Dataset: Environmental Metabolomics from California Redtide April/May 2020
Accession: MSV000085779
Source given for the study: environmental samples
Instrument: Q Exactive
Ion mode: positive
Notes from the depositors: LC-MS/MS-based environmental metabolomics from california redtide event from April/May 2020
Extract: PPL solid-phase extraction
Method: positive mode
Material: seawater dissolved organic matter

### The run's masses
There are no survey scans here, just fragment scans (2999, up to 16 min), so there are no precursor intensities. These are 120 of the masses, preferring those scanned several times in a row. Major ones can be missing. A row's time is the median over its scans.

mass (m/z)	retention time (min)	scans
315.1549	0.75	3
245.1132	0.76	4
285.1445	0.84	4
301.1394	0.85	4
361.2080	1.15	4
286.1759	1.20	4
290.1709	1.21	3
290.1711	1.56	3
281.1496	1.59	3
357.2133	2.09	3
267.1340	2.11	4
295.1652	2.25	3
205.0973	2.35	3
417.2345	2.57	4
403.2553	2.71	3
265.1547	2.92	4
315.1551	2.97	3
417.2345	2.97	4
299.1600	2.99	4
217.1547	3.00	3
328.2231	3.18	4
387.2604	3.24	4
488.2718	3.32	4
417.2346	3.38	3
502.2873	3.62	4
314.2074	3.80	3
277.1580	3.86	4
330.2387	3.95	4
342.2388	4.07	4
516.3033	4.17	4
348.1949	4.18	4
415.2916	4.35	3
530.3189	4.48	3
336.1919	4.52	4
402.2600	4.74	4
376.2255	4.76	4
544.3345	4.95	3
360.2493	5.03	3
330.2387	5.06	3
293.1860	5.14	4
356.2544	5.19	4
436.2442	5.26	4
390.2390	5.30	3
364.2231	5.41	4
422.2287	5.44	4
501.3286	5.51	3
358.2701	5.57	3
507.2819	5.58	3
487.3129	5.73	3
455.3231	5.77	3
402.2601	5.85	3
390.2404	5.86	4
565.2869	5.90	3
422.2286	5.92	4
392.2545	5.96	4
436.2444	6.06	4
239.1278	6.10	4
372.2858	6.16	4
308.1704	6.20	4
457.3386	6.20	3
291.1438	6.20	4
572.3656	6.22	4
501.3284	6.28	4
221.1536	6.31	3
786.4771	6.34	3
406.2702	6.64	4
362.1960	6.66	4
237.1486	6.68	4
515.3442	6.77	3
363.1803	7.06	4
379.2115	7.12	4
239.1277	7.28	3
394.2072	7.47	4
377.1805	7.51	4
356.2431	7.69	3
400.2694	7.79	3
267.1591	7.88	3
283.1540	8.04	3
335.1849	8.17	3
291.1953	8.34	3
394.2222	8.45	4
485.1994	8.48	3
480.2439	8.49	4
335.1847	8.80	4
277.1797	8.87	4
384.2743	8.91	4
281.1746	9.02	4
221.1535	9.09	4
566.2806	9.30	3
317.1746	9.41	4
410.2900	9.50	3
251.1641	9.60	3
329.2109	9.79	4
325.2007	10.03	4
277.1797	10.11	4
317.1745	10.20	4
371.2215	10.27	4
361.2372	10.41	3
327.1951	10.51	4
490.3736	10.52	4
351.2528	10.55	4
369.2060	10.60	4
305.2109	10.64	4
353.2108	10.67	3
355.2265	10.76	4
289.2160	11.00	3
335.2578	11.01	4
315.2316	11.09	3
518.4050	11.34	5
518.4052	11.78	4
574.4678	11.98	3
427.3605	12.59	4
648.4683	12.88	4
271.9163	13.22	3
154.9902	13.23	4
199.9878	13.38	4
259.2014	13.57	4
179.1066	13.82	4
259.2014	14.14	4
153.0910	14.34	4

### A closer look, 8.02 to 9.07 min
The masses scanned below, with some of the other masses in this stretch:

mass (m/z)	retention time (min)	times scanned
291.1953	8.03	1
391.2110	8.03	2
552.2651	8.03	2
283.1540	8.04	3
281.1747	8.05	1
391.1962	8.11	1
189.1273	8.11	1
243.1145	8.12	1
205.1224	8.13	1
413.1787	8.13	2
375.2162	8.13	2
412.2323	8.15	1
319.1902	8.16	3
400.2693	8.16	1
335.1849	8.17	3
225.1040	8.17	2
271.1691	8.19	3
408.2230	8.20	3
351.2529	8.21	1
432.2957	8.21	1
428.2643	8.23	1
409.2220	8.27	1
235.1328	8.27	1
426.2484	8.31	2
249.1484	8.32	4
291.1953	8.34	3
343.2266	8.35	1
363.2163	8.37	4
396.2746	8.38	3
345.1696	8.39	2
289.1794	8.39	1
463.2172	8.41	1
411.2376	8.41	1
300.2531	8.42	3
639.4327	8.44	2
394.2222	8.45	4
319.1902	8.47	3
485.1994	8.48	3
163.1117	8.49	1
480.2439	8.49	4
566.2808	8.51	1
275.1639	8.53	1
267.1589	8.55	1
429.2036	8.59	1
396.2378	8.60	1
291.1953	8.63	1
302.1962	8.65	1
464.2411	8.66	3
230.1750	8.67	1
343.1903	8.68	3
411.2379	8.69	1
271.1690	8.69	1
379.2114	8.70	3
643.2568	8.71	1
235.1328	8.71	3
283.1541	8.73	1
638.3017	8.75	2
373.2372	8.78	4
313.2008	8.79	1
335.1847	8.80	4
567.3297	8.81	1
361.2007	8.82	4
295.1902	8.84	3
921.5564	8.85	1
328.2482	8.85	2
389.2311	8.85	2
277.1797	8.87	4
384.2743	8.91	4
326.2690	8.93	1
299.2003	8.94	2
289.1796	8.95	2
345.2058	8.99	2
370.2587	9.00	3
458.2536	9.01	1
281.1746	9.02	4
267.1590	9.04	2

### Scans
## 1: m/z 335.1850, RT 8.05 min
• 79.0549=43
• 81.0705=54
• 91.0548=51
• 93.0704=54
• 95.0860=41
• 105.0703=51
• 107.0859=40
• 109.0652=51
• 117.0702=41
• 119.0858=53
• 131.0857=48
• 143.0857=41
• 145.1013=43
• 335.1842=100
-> The ion is C19H27O5+.
Annotated peaks: 79.0549 C6H7+; 81.0705 C6H9+; 91.0548 C7H7+; 93.0704 C7H9+; 95.0860 C7H11+; 105.0703 C8H9+; 107.0859 C8H11+; 109.0652 C7H9O+; 117.0702 C9H9+; 119.0858 C9H11+; 131.0857 C10H11+; 143.0857 C11H11+; 145.1013 C11H13+; 335.1842 precursor

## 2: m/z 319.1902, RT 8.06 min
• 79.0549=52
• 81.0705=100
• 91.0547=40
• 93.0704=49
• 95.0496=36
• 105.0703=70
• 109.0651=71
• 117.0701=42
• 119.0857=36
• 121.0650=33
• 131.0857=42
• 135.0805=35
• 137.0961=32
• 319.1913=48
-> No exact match. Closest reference: 4-Androsten-11beta-ol-3,17-dione, CC12CC(O)C3C(CCC4=CC(=O)CCC43C)C1CCC2=O ([M+H]+ 303.1955), shifted by +15.9949 (+O). Formula C19H26O4, [M+H]+. Treat the relationship as a lead only.
Annotated peaks: 79.0549 C6H7+; 81.0705 C6H9+; 91.0547 C7H7+; 93.0704 C7H9+; 95.0496 C6H7O+; 105.0703 C8H9+; 109.0651 C7H9O+; 117.0701 C9H9+; 119.0857 C9H11+; 121.0650 C8H9O+; 131.0857 C10H11+; 135.0805 C9H11O+; 137.0961 C9H13O+; 319.1913 precursor

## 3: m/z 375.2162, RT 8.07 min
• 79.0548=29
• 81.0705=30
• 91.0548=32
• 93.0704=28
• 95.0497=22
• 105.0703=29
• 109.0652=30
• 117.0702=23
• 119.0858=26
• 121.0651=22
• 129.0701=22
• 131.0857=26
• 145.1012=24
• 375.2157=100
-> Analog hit: Bufarenogin | CC12CCC(O)CC1CCC1C2C(=O)C(O)C2(C)C(c3ccc(=O)oc3)CCC12O | [M+H]+ | delta -42.0106 | -C2H2O. So [M+H]+ of C22H30O5. The link is tentative.
Annotated peaks: 79.0548 C6H7+; 81.0705 C6H9+; 91.0548 C7H7+; 93.0704 C7H9+; 95.0497 C6H7O+; 105.0703 C8H9+; 109.0652 C7H9O+; 117.0702 C9H9+; 119.0858 C9H11+; 121.0651 C8H9O+; 129.0701 C10H9+; 131.0857 C10H11+; 145.1012 C11H13+; 375.2157 precursor

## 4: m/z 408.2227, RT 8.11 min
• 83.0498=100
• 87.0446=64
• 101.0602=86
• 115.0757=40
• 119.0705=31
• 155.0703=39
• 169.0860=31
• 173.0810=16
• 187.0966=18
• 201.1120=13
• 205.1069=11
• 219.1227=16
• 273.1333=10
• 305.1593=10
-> C18H34NO9+; most likely C18H30O9 as [M+NH4]+. No structure assigned.
Annotated peaks: 83.0498 C5H7O+; 87.0446 C4H7O2+; 101.0602 C5H9O2+; 115.0757 C6H11O2+; 119.0705 C5H11O3+; 155.0703 C8H11O3+; 169.0860 C9H13O3+; 173.0810 C8H13O4+; 187.0966 C9H15O4+; 201.1120 C10H17O4+; 205.1069 C9H17O5+; 219.1227 C10H19O5+; 273.1333 C13H21O6+; 305.1593 C14H25O7+

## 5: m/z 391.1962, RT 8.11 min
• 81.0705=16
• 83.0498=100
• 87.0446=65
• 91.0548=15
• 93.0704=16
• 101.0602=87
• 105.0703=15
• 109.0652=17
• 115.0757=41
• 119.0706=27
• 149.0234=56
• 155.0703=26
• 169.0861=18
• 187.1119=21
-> Best ion formula, uncertain: C18H31O9+.
Annotated peaks: 81.0705 C6H9+; 83.0498 C5H7O+; 87.0446 C4H7O2+; 91.0548 C7H7+; 93.0704 C7H9+; 101.0602 C5H9O2+; 105.0703 C8H9+; 109.0652 C7H9O+; 115.0757 C6H11O2+; 119.0706 C5H11O3+; 149.0234 C8H5O3+; 155.0703 C8H11O3+; 169.0861 C9H13O3+; 187.1119 C13H15O+

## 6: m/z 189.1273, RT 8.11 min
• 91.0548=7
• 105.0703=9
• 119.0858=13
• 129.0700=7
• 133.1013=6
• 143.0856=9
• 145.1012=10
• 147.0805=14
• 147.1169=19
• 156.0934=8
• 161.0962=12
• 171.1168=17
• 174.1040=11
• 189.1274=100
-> The ion is C13H17O+.
Annotated peaks: 91.0548 C7H7+; 105.0703 C8H9+; 119.0858 C9H11+; 129.0700 C10H9+; 133.1013 C10H13+; 143.0856 C11H11+; 145.1012 C11H13+; 147.0805 C10H11O+; 147.1169 C11H15+; 156.0934 C12H12+•; 161.0962 C11H13O+; 171.1168 C13H15+; 174.1040 C12H14O+•; 189.1274 precursor

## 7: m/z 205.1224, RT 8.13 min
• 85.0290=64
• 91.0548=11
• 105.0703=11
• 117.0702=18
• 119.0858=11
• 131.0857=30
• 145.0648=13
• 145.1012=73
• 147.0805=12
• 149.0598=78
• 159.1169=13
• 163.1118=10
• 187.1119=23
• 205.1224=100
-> The ion is C13H17O2+.
Annotated peaks: 85.0290 C4H5O2+; 91.0548 C7H7+; 105.0703 C8H9+; 117.0702 C9H9+; 119.0858 C9H11+; 131.0857 C10H11+; 145.0648 C10H9O+; 145.1012 C11H13+; 147.0805 C10H11O+; 149.0598 C9H9O2+; 159.1169 C12H15+; 163.1118 C11H15O+; 187.1119 C13H15O+; 205.1224 precursor

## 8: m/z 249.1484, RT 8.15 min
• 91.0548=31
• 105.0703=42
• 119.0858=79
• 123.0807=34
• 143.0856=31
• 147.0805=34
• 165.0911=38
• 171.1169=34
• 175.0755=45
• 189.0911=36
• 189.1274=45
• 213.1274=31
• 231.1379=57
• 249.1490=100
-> C15H21O3+; most likely C15H20O3 as [M+H]+. No structure assigned.
Annotated peaks: 91.0548 C7H7+; 105.0703 C8H9+; 119.0858 C9H11+; 123.0807 C8H11O+; 143.0856 C11H11+; 147.0805 C10H11O+; 165.0911 C10H13O2+; 171.1169 C13H15+; 175.0755 C11H11O2+; 189.0911 C12H13O2+; 189.1274 C13H17O+; 213.1274 C15H17O+; 231.1379 C15H19O2+; 249.1490 precursor

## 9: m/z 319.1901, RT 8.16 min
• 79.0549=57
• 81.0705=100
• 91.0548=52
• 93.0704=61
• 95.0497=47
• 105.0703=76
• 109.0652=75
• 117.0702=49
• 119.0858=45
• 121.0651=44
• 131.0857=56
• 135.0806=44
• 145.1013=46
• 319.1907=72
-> The ion is C19H27O4+.
Annotated peaks: 79.0549 C6H7+; 81.0705 C6H9+; 91.0548 C7H7+; 93.0704 C7H9+; 95.0497 C6H7O+; 105.0703 C8H9+; 109.0652 C7H9O+; 117.0702 C9H9+; 119.0858 C9H11+; 121.0651 C8H9O+; 131.0857 C10H11+; 135.0806 C9H11O+; 145.1013 C11H13+; 319.1907 precursor

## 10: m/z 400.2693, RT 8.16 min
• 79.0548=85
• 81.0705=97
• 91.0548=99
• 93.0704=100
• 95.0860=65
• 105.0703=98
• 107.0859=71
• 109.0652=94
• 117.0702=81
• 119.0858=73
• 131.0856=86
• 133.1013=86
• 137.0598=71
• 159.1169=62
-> The ion is C21H38NO6+.
Annotated peaks: 79.0548 C6H7+; 81.0705 C6H9+; 91.0548 C7H7+; 93.0704 C7H9+; 95.0860 C7H11+; 105.0703 C8H9+; 107.0859 C8H11+; 109.0652 C7H9O+; 117.0702 C9H9+; 119.0858 C9H11+; 131.0856 C10H11+; 133.1013 C10H13+; 137.0598 C8H9O2+; 159.1169 C12H15+

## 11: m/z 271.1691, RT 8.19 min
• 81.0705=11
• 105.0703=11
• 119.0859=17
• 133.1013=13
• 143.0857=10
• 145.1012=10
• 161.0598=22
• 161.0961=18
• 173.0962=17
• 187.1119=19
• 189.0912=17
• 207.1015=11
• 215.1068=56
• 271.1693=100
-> The ion is C18H23O2+.
Annotated peaks: 81.0705 C6H9+; 105.0703 C8H9+; 119.0859 C9H11+; 133.1013 C10H13+; 143.0857 C11H11+; 145.1012 C11H13+; 161.0598 C10H9O2+; 161.0961 C11H13O+; 173.0962 C12H13O+; 187.1119 C13H15O+; 189.0912 C12H13O2+; 215.1068 C14H15O2+; 271.1693 precursor

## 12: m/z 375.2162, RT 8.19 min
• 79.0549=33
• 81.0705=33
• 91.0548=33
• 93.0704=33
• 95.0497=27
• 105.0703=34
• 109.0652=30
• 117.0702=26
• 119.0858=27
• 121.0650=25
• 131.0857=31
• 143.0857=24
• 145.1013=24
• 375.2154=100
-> The ion is C22H31O5+.
Annotated peaks: 79.0549 C6H7+; 81.0705 C6H9+; 91.0548 C7H7+; 93.0704 C7H9+; 95.0497 C6H7O+; 105.0703 C8H9+; 109.0652 C7H9O+; 117.0702 C9H9+; 119.0858 C9H11+; 121.0650 C8H9O+; 131.0857 C10H11+; 143.0857 C11H11+; 145.1013 C11H13+; 375.2154 precursor

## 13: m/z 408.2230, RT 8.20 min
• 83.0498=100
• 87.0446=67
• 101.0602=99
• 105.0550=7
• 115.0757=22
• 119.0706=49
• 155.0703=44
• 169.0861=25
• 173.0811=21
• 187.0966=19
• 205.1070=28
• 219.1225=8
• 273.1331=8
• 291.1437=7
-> C18H34NO9+; most likely C18H30O9 as [M+NH4]+. No structure assigned.
Annotated peaks: 83.0498 C5H7O+; 87.0446 C4H7O2+; 101.0602 C5H9O2+; 105.0550 C4H9O3+; 115.0757 C6H11O2+; 119.0706 C5H11O3+; 155.0703 C8H11O3+; 169.0861 C9H13O3+; 173.0811 C8H13O4+; 187.0966 C9H15O4+; 205.1070 C9H17O5+; 219.1225 C10H19O5+; 273.1331 C13H21O6+; 291.1437 C13H23O7+

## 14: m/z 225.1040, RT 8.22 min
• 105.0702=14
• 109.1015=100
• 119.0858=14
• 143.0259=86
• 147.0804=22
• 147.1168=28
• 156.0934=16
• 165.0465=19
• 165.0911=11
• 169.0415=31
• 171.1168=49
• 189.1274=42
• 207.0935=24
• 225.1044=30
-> C13H18ClO+; most likely C13H17ClO as [M+H]+. No structure assigned.
Annotated peaks: 105.0702 C8H9+; 109.1015 C8H13+; 119.0858 C9H11+; 143.0259 C7H8ClO+; 147.0804 C10H11O+; 147.1168 C11H15+; 165.0465 C10H10Cl+; 169.0415 C9H10ClO+; 171.1168 C13H15+; 189.1274 C13H17O+; 207.0935 C13H16Cl+; 225.1044 precursor

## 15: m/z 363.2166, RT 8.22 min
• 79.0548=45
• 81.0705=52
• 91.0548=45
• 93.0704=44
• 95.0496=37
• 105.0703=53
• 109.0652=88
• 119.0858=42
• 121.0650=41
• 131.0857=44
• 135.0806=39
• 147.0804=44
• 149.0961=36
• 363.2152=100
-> C21H31O5+; most likely C21H30O5 as [M+H]+. No structure assigned.
Annotated peaks: 79.0548 C6H7+; 81.0705 C6H9+; 91.0548 C7H7+; 93.0704 C7H9+; 95.0496 C6H7O+; 105.0703 C8H9+; 109.0652 C7H9O+; 119.0858 C9H11+; 121.0650 C8H9O+; 131.0857 C10H11+; 135.0806 C9H11O+; 147.0804 C10H11O+; 149.0961 C10H13O+; 363.2152 precursor

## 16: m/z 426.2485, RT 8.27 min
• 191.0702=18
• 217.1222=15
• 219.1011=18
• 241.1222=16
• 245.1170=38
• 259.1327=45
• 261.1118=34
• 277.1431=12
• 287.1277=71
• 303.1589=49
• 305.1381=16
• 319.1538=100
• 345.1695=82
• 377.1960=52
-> C22H36NO7+; most likely C22H32O7 as [M+NH4]+. No structure assigned. Some main peaks are unassigned, so the spectrum may be mixed.

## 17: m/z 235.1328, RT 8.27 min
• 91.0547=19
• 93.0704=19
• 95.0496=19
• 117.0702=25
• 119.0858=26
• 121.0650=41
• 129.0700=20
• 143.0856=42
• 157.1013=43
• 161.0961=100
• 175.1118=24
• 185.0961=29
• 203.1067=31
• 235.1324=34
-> The ion is C14H19O3+.
Annotated peaks: 91.0547 C7H7+; 93.0704 C7H9+; 95.0496 C6H7O+; 117.0702 C9H9+; 119.0858 C9H11+; 121.0650 C8H9O+; 129.0700 C10H9+; 143.0856 C11H11+; 157.1013 C12H13+; 161.0961 C11H13O+; 175.1118 C12H15O+; 185.0961 C13H13O+; 203.1067 C13H15O2+; 235.1324 precursor

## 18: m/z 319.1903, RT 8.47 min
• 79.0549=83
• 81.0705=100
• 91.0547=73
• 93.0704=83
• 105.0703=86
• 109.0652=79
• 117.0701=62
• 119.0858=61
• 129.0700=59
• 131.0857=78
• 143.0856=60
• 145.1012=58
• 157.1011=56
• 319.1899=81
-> Tentatively the lipid FA 18:6;O2 methyl ester (C19H26O4, [M+H]+).
Annotated peaks: 79.0549 C6H7+; 81.0705 C6H9+; 91.0547 C7H7+; 93.0704 C7H9+; 105.0703 C8H9+; 109.0652 C7H9O+; 117.0701 C9H9+; 119.0858 C9H11+; 129.0700 C10H9+; 131.0857 C10H11+; 143.0856 C11H11+; 145.1012 C11H13+; 157.1011 C12H13+; 319.1899 precursor

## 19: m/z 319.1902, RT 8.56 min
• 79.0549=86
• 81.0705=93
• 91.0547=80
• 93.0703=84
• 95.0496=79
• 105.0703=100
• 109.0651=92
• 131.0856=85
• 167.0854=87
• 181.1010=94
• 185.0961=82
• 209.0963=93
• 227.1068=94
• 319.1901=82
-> Tentatively the lipid FA 18:6;O2 methyl ester (C19H26O4, [M+H]+).
Annotated peaks: 79.0549 C6H7+; 81.0705 C6H9+; 91.0547 C7H7+; 93.0703 C7H9+; 95.0496 C6H7O+; 105.0703 C8H9+; 109.0651 C7H9O+; 131.0856 C10H11+; 167.0854 C13H11+; 185.0961 C13H13O+; 319.1901 precursor

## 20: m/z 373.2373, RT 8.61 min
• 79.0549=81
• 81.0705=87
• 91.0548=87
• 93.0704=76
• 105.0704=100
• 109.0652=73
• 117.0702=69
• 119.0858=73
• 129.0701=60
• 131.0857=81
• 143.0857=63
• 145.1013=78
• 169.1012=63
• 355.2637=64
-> C23H33O4+; most likely C23H32O4 as [M+H]+. No structure assigned.
Annotated peaks: 79.0549 C6H7+; 81.0705 C6H9+; 91.0548 C7H7+; 93.0704 C7H9+; 105.0704 C8H9+; 109.0652 C7H9O+; 117.0702 C9H9+; 119.0858 C9H11+; 129.0701 C10H9+; 131.0857 C10H11+; 143.0857 C11H11+; 145.1013 C11H13+; 169.1012 C13H13+
Possible structures for C23H32O4 [M+H]+ (probability): Prorenoate, CC12CCC(=O)C=C1C1CC1C1C2CCC2(C)C1CCC2(O)CCC(=O)O 0.23; something else 0.77

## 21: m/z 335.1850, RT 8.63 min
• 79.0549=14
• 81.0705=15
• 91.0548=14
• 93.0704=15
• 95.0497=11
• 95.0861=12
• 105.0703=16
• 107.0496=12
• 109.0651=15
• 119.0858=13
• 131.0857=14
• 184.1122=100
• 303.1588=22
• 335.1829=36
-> The ion is C19H27O5+.
Annotated peaks: 79.0549 C6H7+; 81.0705 C6H9+; 91.0548 C7H7+; 93.0704 C7H9+; 95.0497 C6H7O+; 95.0861 C7H11+; 105.0703 C8H9+; 107.0496 C7H7O+; 109.0651 C7H9O+; 119.0858 C9H11+; 131.0857 C10H11+; 303.1588 C18H23O4+; 335.1829 precursor

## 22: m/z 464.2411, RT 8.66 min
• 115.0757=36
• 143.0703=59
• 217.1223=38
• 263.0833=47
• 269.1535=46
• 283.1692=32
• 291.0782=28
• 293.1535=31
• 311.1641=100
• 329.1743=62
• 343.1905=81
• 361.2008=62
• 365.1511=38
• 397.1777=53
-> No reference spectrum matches. Candidate ion formulas, none certain: C21H39NO8P+, score 0.58. Top candidate: [M+H]+ of C21H38NO8P. If C21H39NO8P+: fragment formulas: 397.1777 C20H30O6P+, 365.1511 C19H26O5P+, 361.2008 C21H29O5+, 329.1743 C20H25O4+, 311.1641 C20H23O3+, 283.1692 C19H23O2+, 269.1535 C18H21O2+, 217.1223 C14H17O2+, 143.0703 C7H11O3+, 115.0757 C6H11O2+.

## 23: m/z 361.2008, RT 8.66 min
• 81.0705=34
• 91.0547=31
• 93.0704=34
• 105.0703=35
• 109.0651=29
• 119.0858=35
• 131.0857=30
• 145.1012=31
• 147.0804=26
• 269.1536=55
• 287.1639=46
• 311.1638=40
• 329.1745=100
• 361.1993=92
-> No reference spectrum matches. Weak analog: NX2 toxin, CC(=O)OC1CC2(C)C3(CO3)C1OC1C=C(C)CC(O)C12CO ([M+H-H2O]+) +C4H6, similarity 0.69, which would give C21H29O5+. Candidate ion formulas, none certain: C21H29O5+, score 0.91. If C21H29O5+: assigned ions: 329.1745 C20H25O4+, 311.1638 C20H23O3+, 287.1639 C18H23O3+, 269.1536 C18H21O2+, 147.0804 C10H11O+, 145.1012 C11H13+, 131.0857 C10H11+, 119.0858 C9H11+, 109.0651 C7H9O+, 105.0703 C8H9+, 93.0704 C7H9+, 91.0547 C7H7+, 81.0705 C6H9+. Precursor loses CH4O to 329.1745.

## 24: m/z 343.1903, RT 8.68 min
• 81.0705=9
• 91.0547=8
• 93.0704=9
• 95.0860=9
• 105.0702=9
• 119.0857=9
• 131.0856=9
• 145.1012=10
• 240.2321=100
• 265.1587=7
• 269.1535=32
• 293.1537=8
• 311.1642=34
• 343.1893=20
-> Best ion formula, uncertain: C21H27O4+. Some main peaks are unassigned, so the spectrum may be mixed.

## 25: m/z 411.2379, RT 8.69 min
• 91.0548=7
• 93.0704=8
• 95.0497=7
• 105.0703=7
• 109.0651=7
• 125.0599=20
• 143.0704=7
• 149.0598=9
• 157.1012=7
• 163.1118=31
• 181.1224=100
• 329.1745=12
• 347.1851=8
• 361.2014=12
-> C22H35O7+; most likely C22H34O7 as [M+H]+. No structure assigned.
Annotated peaks: 91.0548 C7H7+; 93.0704 C7H9+; 95.0497 C6H7O+; 105.0703 C8H9+; 109.0651 C7H9O+; 125.0599 C7H9O2+; 143.0704 C7H11O3+; 149.0598 C9H9O2+; 157.1012 C12H13+; 163.1118 C11H15O+; 181.1224 C11H17O2+; 329.1745 C20H25O4+; 347.1851 C20H27O5+; 361.2014 C21H29O5+

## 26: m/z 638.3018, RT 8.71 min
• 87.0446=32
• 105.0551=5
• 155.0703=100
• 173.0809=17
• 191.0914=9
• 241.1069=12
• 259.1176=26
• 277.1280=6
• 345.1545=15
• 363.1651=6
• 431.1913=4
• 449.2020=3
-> [M+NH4]+ of C28H44O15, probably CC(O)CC(=O)OC(C)CC(=O)OC(C)CC(=O)OC(C)CC(=O)OC(C)CC(=O)OC(C)CC(=O)OC(C)CC(=O)O.
Annotated peaks: 87.0446 C4H7O2+; 105.0551 C4H9O3+; 155.0703 C8H11O3+; 173.0809 C8H13O4+; 191.0914 C8H15O5+; 241.1069 C12H17O5+; 259.1176 C12H19O6+; 277.1280 C12H21O7+; 345.1545 C16H25O8+; 363.1651 C16H27O9+
Possible structures for C28H44O15 [M+NH4]+ (probability): CC(O)CC(=O)OC(C)CC(=O)OC(C)CC(=O)OC(C)CC(=O)OC(C)CC(=O)OC(C)CC(=O)OC(C)CC(=O)O 0.75; something else 0.25

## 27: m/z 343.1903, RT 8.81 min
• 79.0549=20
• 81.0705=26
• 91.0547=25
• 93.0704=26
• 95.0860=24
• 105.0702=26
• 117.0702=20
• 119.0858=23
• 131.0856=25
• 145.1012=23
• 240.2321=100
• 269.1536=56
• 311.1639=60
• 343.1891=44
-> Best ion formula, uncertain: C21H27O4+.
Annotated peaks: 79.0549 C6H7+; 81.0705 C6H9+; 91.0547 C7H7+; 93.0704 C7H9+; 95.0860 C7H11+; 105.0702 C8H9+; 117.0702 C9H9+; 119.0858 C9H11+; 131.0856 C10H11+; 145.1012 C11H13+; 269.1536 C18H21O2+; 311.1639 C20H23O3+; 343.1891 precursor

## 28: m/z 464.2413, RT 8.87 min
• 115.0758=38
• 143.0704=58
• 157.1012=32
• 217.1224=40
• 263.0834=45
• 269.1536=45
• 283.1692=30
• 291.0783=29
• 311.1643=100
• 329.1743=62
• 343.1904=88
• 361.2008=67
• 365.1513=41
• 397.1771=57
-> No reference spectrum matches. Candidate ion formulas, none certain: C21H39NO8P+, score 0.49. Fragments with one fitting formula: 157.1012 C12H13+, 143.0704 C7H11O3+, 115.0758 C6H11O2+.

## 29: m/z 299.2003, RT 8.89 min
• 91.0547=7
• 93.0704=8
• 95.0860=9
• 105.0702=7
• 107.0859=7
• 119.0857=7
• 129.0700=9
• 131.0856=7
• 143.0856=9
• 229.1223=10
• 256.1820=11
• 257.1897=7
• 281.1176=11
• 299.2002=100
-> The ion is C20H27O2+.
Annotated peaks: 91.0547 C7H7+; 93.0704 C7H9+; 95.0860 C7H11+; 105.0702 C8H9+; 107.0859 C8H11+; 119.0857 C9H11+; 129.0700 C10H9+; 131.0856 C10H11+; 143.0856 C11H11+; 229.1223 C15H17O2+; 256.1820 C18H24O+•; 257.1897 C18H25O+; 299.2002 precursor

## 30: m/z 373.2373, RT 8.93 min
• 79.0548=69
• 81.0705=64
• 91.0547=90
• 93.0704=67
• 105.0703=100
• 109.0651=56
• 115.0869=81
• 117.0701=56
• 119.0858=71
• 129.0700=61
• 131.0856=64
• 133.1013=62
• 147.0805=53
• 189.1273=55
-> C23H33O4+; most likely C23H32O4 as [M+H]+. No structure assigned.
Annotated peaks: 79.0548 C6H7+; 81.0705 C6H9+; 91.0547 C7H7+; 93.0704 C7H9+; 105.0703 C8H9+; 109.0651 C7H9O+; 117.0701 C9H9+; 119.0858 C9H11+; 129.0700 C10H9+; 131.0856 C10H11+; 133.1013 C10H13+; 147.0805 C10H11O+; 189.1273 C13H17O+
Possible structures for C23H32O4 [M+H]+ (probability): Prorenoate, CC12CCC(=O)C=C1C1CC1C1C2CCC2(C)C1CCC2(O)CCC(=O)O 0.16; CCC=CCC(O)C=CC=CCC=CC=CC(C=O)CC=CCCOC=O 0.06; something else 0.78

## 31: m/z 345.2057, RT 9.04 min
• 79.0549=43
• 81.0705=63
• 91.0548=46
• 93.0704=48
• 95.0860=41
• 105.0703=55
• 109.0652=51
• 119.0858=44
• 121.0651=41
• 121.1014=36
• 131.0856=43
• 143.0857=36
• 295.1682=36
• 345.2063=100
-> Level 3: related to the [M+H]+ ion of Gestoden, C#CC1(O)C=CC2C3CC=C4CC(=O)CCC4C3CCC21CC, with +H2O2 (+34.0055 Da). Formula C21H28O4, [M+H]+. The formula is firmer than the structure.
Annotated peaks: 79.0549 C6H7+; 81.0705 C6H9+; 91.0548 C7H7+; 93.0704 C7H9+; 95.0860 C7H11+; 105.0703 C8H9+; 109.0652 C7H9O+; 119.0858 C9H11+; 121.0651 C8H9O+; 121.1014 C9H13+; 131.0856 C10H11+; 143.0857 C11H11+; 345.2063 precursor

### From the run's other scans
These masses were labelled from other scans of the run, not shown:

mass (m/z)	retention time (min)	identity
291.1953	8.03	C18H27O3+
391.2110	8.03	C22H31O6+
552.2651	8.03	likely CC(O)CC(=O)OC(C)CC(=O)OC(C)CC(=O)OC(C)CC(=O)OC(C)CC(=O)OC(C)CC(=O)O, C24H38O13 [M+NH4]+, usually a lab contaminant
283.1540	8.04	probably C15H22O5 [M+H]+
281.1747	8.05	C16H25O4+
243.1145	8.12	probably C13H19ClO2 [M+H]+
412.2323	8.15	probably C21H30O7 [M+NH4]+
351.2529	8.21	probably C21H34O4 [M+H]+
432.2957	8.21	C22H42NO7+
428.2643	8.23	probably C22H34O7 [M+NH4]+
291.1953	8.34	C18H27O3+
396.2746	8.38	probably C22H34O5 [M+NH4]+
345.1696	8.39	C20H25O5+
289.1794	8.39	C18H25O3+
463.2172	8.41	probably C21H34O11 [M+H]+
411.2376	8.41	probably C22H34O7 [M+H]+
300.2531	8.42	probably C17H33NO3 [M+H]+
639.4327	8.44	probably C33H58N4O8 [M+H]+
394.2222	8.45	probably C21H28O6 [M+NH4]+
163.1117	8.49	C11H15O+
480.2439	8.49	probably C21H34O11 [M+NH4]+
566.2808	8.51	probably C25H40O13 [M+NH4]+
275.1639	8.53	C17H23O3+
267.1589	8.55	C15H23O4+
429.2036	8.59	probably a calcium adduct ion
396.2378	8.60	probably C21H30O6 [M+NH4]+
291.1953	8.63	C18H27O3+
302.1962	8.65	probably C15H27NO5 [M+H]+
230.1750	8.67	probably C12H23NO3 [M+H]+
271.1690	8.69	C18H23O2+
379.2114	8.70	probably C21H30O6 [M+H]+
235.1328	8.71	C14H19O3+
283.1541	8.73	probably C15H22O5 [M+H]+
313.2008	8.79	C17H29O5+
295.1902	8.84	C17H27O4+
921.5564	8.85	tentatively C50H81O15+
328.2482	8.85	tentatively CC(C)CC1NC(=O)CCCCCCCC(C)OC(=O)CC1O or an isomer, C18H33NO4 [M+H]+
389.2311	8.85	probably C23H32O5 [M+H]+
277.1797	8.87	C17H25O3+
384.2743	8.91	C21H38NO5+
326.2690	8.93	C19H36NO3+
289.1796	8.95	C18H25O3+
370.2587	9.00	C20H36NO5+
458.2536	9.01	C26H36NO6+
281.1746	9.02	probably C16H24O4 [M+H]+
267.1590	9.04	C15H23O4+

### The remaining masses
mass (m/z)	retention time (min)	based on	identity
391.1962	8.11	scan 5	tentatively C18H31O9+
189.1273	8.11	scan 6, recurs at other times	C13H17O+ (perhaps background, or a peak's tail)
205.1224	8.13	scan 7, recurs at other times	C13H17O2+ (perhaps background, or a peak's tail)
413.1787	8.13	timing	probably [M+Na]+ of the molecule that gives 408.2230 (C18H30O9)
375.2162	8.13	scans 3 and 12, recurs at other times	probably C22H30O5 [M+H]+ (perhaps background, or a peak's tail)
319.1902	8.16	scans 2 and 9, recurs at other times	probably C19H26O4 [M+H]+ (perhaps background, or a peak's tail)
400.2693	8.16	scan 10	C21H38NO6+
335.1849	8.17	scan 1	C19H27O5+
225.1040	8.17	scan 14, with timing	probably [M+H-H2O]+ of the molecule that gives 243.1145 (C13H19ClO2)
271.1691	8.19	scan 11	C18H23O2+
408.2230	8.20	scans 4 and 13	probably C18H30O9 [M+NH4]+
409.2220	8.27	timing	probably [M+H]+ of the molecule that gives 426.2484 (C22H32O7)
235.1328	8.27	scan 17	C14H19O3+
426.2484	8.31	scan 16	probably C22H32O7 [M+NH4]+ (the spectrum may be mixed)
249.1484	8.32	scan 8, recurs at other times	probably C15H20O3 [M+H]+ (perhaps background, or a peak's tail)
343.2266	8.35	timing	probably [M+H-2H2O]+ of the molecule that gives 396.2746 (C22H34O5)
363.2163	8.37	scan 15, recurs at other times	probably C21H30O5 [M+H]+ (perhaps background, or a peak's tail)
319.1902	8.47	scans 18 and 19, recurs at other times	tentatively FA 18:6;O2 methyl ester, C19H26O4 [M+H]+ (perhaps background, or a peak's tail)
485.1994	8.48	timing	probably [M+Na]+ of the molecule that gives 463.2172 (C21H34O11)
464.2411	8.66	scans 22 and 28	not assigned
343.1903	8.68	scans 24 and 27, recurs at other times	tentatively C21H27O4+ (the spectrum may be mixed) (perhaps background, or a peak's tail)
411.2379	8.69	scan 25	probably C22H34O7 [M+H]+
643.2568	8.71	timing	probably [M+Na]+ of the molecule that gives 638.3017 (C28H44O15), usually a lab contaminant
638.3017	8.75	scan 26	likely CC(O)CC(=O)OC(C)CC(=O)OC(C)CC(=O)OC(C)CC(=O)OC(C)CC(=O)OC(C)CC(=O)OC(C)CC(=O)O, C28H44O15 [M+NH4]+, usually a lab contaminant
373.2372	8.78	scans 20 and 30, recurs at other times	probably C23H32O4 [M+H]+ (perhaps background, or a peak's tail)
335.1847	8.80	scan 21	C19H27O5+
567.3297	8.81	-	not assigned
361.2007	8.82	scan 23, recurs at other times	not assigned (perhaps background, or a peak's tail)
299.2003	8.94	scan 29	C20H27O2+
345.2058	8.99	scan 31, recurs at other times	probably C21H28O4 [M+H]+ (perhaps background, or a peak's tail)

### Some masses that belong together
- At 8.12 min, 2 masses probably come from one molecule, C13H19ClO2: 243.1145 [M+H]+ and 225.1040 [M+H-H2O]+.
- At 8.20 min, 2 masses probably come from one molecule, C18H30O9: 408.2230 [M+NH4]+ and 413.1787 [M+Na]+.
- At 8.31 min, 2 masses probably come from one molecule, C22H32O7: 426.2484 [M+NH4]+ and 409.2220 [M+H]+.
- At 8.38 min, 2 masses probably come from one molecule, C22H34O5: 396.2746 [M+NH4]+ and 343.2266 [M+H-2H2O]+.
- At 8.41 min, 2 masses probably come from one molecule, C21H34O11: 463.2172 [M+H]+ and 485.1994 [M+Na]+.
- At 8.75 min, 2 masses probably come from one molecule, likely CC(O)CC(=O)OC(C)CC(=O)OC(C)CC(=O)OC(C)CC(=O)OC(C)CC(=O)OC(C)CC(=O)OC(C)CC(=O)O (C28H44O15), usually a lab contaminant: 638.3017 [M+NH4]+ and 643.2568 [M+Na]+.